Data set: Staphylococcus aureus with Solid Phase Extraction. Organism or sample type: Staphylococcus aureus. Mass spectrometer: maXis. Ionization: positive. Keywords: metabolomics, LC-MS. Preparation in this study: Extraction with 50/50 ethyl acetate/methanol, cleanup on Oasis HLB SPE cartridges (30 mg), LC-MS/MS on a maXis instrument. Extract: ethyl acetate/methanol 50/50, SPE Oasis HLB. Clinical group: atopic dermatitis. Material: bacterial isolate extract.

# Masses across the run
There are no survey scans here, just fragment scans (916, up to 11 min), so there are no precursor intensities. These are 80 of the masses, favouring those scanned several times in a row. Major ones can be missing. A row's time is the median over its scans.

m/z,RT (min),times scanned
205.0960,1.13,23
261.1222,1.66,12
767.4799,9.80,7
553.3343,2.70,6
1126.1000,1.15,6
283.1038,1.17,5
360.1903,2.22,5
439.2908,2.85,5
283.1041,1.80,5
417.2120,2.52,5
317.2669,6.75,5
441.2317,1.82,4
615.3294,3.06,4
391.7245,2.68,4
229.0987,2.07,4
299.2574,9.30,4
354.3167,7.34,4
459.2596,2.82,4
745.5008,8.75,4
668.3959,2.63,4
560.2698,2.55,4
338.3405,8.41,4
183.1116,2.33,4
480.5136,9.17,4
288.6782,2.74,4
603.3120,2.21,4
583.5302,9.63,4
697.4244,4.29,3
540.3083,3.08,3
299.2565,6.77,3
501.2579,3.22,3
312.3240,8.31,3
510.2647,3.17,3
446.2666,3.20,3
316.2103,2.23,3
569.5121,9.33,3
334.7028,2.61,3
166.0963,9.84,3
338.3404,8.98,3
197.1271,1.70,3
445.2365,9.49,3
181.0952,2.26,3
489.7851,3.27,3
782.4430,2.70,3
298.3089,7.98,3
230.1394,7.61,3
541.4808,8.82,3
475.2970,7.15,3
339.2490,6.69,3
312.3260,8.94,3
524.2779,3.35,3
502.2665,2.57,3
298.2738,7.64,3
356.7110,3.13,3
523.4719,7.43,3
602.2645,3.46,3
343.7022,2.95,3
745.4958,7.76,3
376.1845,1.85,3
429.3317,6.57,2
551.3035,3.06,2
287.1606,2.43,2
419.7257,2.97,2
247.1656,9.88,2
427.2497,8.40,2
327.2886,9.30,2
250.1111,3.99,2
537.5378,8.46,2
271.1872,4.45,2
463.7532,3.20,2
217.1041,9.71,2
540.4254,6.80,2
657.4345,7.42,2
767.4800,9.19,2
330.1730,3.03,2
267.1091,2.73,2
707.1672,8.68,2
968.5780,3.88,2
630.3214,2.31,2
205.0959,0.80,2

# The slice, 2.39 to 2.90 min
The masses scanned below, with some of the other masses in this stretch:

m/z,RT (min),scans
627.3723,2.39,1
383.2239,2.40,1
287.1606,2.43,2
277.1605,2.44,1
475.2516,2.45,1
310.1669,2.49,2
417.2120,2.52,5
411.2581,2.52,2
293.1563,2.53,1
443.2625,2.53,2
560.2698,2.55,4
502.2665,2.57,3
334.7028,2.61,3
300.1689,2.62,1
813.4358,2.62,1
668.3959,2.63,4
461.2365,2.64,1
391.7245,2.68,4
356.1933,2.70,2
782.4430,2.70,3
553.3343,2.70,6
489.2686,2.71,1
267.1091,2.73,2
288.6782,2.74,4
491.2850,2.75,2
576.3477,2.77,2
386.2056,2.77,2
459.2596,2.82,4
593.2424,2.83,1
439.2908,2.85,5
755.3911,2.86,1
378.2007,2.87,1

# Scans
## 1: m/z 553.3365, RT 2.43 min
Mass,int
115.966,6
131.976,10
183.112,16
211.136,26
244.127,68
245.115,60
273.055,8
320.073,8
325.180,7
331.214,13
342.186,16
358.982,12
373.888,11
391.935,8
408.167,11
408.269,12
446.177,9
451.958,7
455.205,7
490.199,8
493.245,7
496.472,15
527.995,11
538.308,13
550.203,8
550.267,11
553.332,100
Ion C26H45N6O7+, likely [M+H]+ of C26H44N6O7; structure open. A better scan would help confirm this. Estimated probability 0.70.
Chance of each structure for C26H44N6O7 [M+H]+:
CC(C)CC(N)C(=O)N1CCCC1C(=O)NC(C(=O)N1CCCC1C(=O)NC(CCC(N)=O)C(=O)O)C(C)C, p=0.24
something else, p=0.76

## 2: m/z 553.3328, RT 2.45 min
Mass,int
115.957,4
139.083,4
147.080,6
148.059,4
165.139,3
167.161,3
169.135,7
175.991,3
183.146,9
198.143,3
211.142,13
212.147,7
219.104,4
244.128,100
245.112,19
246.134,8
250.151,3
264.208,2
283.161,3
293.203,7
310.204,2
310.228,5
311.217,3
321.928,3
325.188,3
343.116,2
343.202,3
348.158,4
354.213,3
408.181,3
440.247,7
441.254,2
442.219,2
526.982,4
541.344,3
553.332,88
Fragment formulas: 440.247 C20H34N5O6+, 244.128 C10H18N3O4+, 211.142 C11H19N2O2+, 147.080 C10H11O+. Ion C26H45N6O7+, likely [M+H]+ of C26H44N6O7; structure open. Estimated probability 0.75.
Chance of each structure for C26H44N6O7 [M+H]+:
CC(C)CC(N)C(=O)N1CCCC1C(=O)NC(C(=O)N1CCCC1C(=O)NC(CCC(N)=O)C(=O)O)C(C)C, p=0.38
something else, p=0.62

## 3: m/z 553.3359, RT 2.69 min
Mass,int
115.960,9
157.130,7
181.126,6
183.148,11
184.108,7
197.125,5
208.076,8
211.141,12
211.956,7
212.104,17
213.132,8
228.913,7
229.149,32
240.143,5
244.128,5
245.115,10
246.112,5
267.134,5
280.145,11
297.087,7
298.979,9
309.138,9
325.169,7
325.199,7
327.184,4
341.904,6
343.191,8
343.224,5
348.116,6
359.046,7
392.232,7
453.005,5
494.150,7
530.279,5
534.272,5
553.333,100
Ion C26H45N6O7+, likely [M+H]+ of C26H44N6O7; structure open. A better scan would help confirm this. Estimated probability 0.78.

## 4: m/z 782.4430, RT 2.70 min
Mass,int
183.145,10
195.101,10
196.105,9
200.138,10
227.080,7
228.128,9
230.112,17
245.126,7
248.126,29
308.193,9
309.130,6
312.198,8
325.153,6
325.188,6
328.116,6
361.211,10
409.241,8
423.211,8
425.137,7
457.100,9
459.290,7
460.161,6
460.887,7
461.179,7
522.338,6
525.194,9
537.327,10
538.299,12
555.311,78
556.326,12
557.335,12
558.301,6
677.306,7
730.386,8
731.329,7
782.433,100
[M+H]+ of C35H59N9O11; a weak lead is CCC(C)C(NC(=O)C(N)CC(N)=O)C(=O)N1CCCC1C(=O)N1CCCC1C(=O)NC(CC(C)C)C(=O)NC(C(=O)NC(CCC(N)=O)C(=O)O)C(C)O or something close to it. A better scan would help confirm this. Estimated probability 0.50.
Chance of each structure for C35H59N9O11 [M+H]+:
CCC(C)C(NC(=O)C(N)CC(N)=O)C(=O)N1CCCC1C(=O)N1CCCC1C(=O)NC(CC(C)C)C(=O)NC(C(=O)NC(CCC(N)=O)C(=O)O)C(C)O, p=0.21
something else, p=0.79

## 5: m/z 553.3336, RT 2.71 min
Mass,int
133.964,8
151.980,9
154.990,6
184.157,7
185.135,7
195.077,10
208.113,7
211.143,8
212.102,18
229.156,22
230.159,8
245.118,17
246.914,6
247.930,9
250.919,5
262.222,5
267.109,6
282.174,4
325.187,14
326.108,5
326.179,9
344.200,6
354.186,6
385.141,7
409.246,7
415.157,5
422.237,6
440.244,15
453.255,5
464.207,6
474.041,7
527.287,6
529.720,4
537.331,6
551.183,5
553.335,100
Ion C26H45N6O7+, likely [M+H]+ of C26H44N6O7; structure open. A better scan would help confirm this. Estimated probability 0.90.

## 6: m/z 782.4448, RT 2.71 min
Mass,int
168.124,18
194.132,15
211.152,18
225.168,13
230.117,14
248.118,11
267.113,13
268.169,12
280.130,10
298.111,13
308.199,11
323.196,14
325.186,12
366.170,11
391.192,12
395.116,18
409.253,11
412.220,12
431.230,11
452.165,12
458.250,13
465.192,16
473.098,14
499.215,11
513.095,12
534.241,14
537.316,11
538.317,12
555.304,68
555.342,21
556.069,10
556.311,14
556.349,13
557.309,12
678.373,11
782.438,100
Best ion formula, uncertain: C35H60N9O11+. A better scan would help confirm this. Estimated probability 0.70.
Chance of each structure for C35H59N9O11 [M+H]+:
CCC(C)C(NC(=O)C(N)CC(N)=O)C(=O)N1CCCC1C(=O)N1CCCC1C(=O)NC(CC(C)C)C(=O)NC(C(=O)NC(CCC(N)=O)C(=O)O)C(C)O, p=0.16
something else, p=0.84

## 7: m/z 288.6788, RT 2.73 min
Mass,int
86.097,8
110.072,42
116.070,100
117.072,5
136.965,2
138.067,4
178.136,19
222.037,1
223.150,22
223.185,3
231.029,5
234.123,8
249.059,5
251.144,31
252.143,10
Small ions: 86.097 C5H12N+.

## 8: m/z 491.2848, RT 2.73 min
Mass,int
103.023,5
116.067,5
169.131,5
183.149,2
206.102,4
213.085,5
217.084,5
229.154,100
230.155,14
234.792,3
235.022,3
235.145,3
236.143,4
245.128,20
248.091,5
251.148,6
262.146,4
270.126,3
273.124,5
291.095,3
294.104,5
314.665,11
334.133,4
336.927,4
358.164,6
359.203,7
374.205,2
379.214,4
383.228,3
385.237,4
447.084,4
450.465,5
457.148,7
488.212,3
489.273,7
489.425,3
Ion C25H39N4O6+, likely [M+H]+ of C25H38N4O6; structure open. A better scan would help confirm this. Estimated probability 0.92.
Chance of each structure for C25H38N4O6 [M+H]+:
tyrosyl-l-valyl-l-prolyl-l-leucine, CC(C)CC(NC(=O)C1CCCN1C(=O)C(NC(=O)C(N)Cc1ccc(O)cc1)C(C)C)C(=O)O, p=0.25
CCC(C)C(NC(=O)C1CCCN1C(=O)C(NC(=O)C(N)Cc1ccc(O)cc1)C(C)C)C(=O)O (in silico), p=0.06
something else, p=0.69

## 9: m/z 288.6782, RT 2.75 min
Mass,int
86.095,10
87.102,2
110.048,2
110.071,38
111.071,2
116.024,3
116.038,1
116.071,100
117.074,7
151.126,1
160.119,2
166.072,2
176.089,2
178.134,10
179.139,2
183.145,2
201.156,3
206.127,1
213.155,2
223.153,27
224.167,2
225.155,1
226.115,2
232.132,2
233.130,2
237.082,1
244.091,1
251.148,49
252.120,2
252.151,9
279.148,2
Small ions: 86.095 C5H12N+.

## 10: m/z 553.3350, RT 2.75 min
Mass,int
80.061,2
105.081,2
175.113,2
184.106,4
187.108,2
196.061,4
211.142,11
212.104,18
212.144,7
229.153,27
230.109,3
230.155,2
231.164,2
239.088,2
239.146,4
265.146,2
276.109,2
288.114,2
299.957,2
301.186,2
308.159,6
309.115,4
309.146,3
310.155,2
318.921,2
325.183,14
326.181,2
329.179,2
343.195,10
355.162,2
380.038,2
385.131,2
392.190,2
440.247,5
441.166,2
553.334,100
Ion C26H45N6O7+, likely [M+H]+ of C26H44N6O7; structure open. A better scan would help confirm this. Estimated probability 0.88.

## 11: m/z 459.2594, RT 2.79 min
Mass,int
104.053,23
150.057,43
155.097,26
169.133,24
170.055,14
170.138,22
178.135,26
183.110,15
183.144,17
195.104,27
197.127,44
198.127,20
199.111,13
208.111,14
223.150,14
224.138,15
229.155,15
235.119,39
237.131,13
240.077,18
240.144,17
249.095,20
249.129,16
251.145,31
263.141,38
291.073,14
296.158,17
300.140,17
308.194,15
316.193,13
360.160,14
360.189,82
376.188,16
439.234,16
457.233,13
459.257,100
Ion C24H35N4O5+, likely [M+H]+ of C24H34N4O5; structure open. A better scan would help confirm this. Estimated probability 0.90.
Chance of each structure for C24H34N4O5 [M+H]+:
CC(C)C(N)C(=O)N1CCCC1C(=O)N1CCCC1C(=O)NC(Cc1ccccc1)C(=O)O (in silico), p=0.21
something else, p=0.79

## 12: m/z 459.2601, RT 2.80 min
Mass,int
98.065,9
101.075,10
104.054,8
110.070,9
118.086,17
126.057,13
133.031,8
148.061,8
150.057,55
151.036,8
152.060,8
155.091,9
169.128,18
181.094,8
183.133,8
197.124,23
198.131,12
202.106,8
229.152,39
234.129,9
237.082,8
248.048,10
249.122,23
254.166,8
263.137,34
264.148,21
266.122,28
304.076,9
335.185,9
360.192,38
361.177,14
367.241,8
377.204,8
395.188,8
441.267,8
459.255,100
Ion C24H35N4O5+, likely [M+H]+ of C24H34N4O5; structure open. Estimated probability 0.87. Class: Polypeptides. A better scan would help confirm this.
Chance of each structure for C24H34N4O5 [M+H]+:
CC(C)C(N)C(=O)N1CCCC1C(=O)N1CCCC1C(=O)NC(Cc1ccccc1)C(=O)O (in silico), p=0.19
something else, p=0.81

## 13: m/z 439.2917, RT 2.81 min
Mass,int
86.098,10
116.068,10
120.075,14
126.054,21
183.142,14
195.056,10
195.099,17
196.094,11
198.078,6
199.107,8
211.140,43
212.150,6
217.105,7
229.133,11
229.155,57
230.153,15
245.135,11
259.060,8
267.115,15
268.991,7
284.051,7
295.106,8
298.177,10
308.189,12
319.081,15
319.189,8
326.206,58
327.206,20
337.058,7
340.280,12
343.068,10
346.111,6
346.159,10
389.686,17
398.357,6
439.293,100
Ion C22H39N4O5+, likely [M+H]+ of C22H38N4O5; structure open. Estimated probability 0.91. Class: Polypeptides. A better scan would help confirm this.

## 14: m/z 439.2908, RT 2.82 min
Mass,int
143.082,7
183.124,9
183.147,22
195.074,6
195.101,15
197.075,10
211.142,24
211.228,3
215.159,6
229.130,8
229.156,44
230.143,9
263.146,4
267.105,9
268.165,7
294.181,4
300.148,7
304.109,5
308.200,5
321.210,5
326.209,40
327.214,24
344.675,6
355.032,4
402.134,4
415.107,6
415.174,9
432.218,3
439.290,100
Ion C22H39N4O5+, likely [M+H]+ of C22H38N4O5; structure open. Estimated probability 0.93. Class: Polypeptides. A better scan would help confirm this.

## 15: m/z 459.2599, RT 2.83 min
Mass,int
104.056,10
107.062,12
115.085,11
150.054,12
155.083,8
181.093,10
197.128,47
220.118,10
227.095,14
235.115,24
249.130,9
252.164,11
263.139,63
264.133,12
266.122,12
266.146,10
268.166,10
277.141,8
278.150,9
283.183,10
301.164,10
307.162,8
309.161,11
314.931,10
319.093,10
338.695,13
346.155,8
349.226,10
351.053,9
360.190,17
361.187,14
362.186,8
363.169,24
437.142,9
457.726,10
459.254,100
Ion C24H35N4O5+, likely [M+H]+ of C24H34N4O5; structure open. A better scan would help confirm this. Estimated probability 0.89.
Chance of each structure for C24H34N4O5 [M+H]+:
CC(C)C(N)C(=O)N1CCCC1C(=O)N1CCCC1C(=O)NC(Cc1ccccc1)C(=O)O (in silico), p=0.19
something else, p=0.81

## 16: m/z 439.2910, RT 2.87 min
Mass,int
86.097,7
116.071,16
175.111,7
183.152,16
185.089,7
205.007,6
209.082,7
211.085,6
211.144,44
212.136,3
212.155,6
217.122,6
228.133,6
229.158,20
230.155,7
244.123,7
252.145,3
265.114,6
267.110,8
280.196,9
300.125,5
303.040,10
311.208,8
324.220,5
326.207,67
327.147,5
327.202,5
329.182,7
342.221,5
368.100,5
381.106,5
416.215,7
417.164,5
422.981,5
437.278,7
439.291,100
Assigned ions: 229.158 C16H21O+, 211.144 C11H19N2O2+. Best ion formula, uncertain: C22H39N4O5+. Estimated probability 0.58.

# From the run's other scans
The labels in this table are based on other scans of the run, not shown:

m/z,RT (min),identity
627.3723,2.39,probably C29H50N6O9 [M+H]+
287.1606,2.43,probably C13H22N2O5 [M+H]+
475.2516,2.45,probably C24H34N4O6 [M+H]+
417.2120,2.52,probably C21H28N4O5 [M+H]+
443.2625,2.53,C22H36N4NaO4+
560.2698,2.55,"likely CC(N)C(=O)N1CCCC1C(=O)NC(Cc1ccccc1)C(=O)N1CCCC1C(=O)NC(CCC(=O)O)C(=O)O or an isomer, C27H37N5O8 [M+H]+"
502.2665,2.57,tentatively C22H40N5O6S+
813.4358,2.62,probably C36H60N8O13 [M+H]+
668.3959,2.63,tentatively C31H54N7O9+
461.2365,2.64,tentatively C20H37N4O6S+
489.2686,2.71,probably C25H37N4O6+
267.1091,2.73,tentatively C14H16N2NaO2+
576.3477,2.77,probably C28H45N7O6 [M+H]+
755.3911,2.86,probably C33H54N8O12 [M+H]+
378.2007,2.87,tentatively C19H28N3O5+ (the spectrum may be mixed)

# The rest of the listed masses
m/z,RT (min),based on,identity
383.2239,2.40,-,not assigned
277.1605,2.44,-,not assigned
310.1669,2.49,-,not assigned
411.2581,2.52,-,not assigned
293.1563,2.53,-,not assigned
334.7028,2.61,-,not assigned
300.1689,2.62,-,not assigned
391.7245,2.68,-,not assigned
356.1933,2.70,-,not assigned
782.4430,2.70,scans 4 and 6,"tentatively CCC(C)C(NC(=O)C(N)CC(N)=O)C(=O)N1CCCC1C(=O)N1CCCC1C(=O)NC(CC(C)C)C(=O)NC(C(=O)NC(CCC(N)=O)C(=O)O)C(C)O or an isomer, C35H59N9O11 [M+H]+"
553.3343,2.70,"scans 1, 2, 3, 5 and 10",probably C26H44N6O7 [M+H]+
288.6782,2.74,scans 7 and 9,not assigned
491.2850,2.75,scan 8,probably C25H38N4O6 [M+H]+
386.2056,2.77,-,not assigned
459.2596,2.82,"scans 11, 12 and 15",probably C24H34N4O5 [M+H]+
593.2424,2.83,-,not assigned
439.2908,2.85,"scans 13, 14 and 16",probably C22H38N4O5 [M+H]+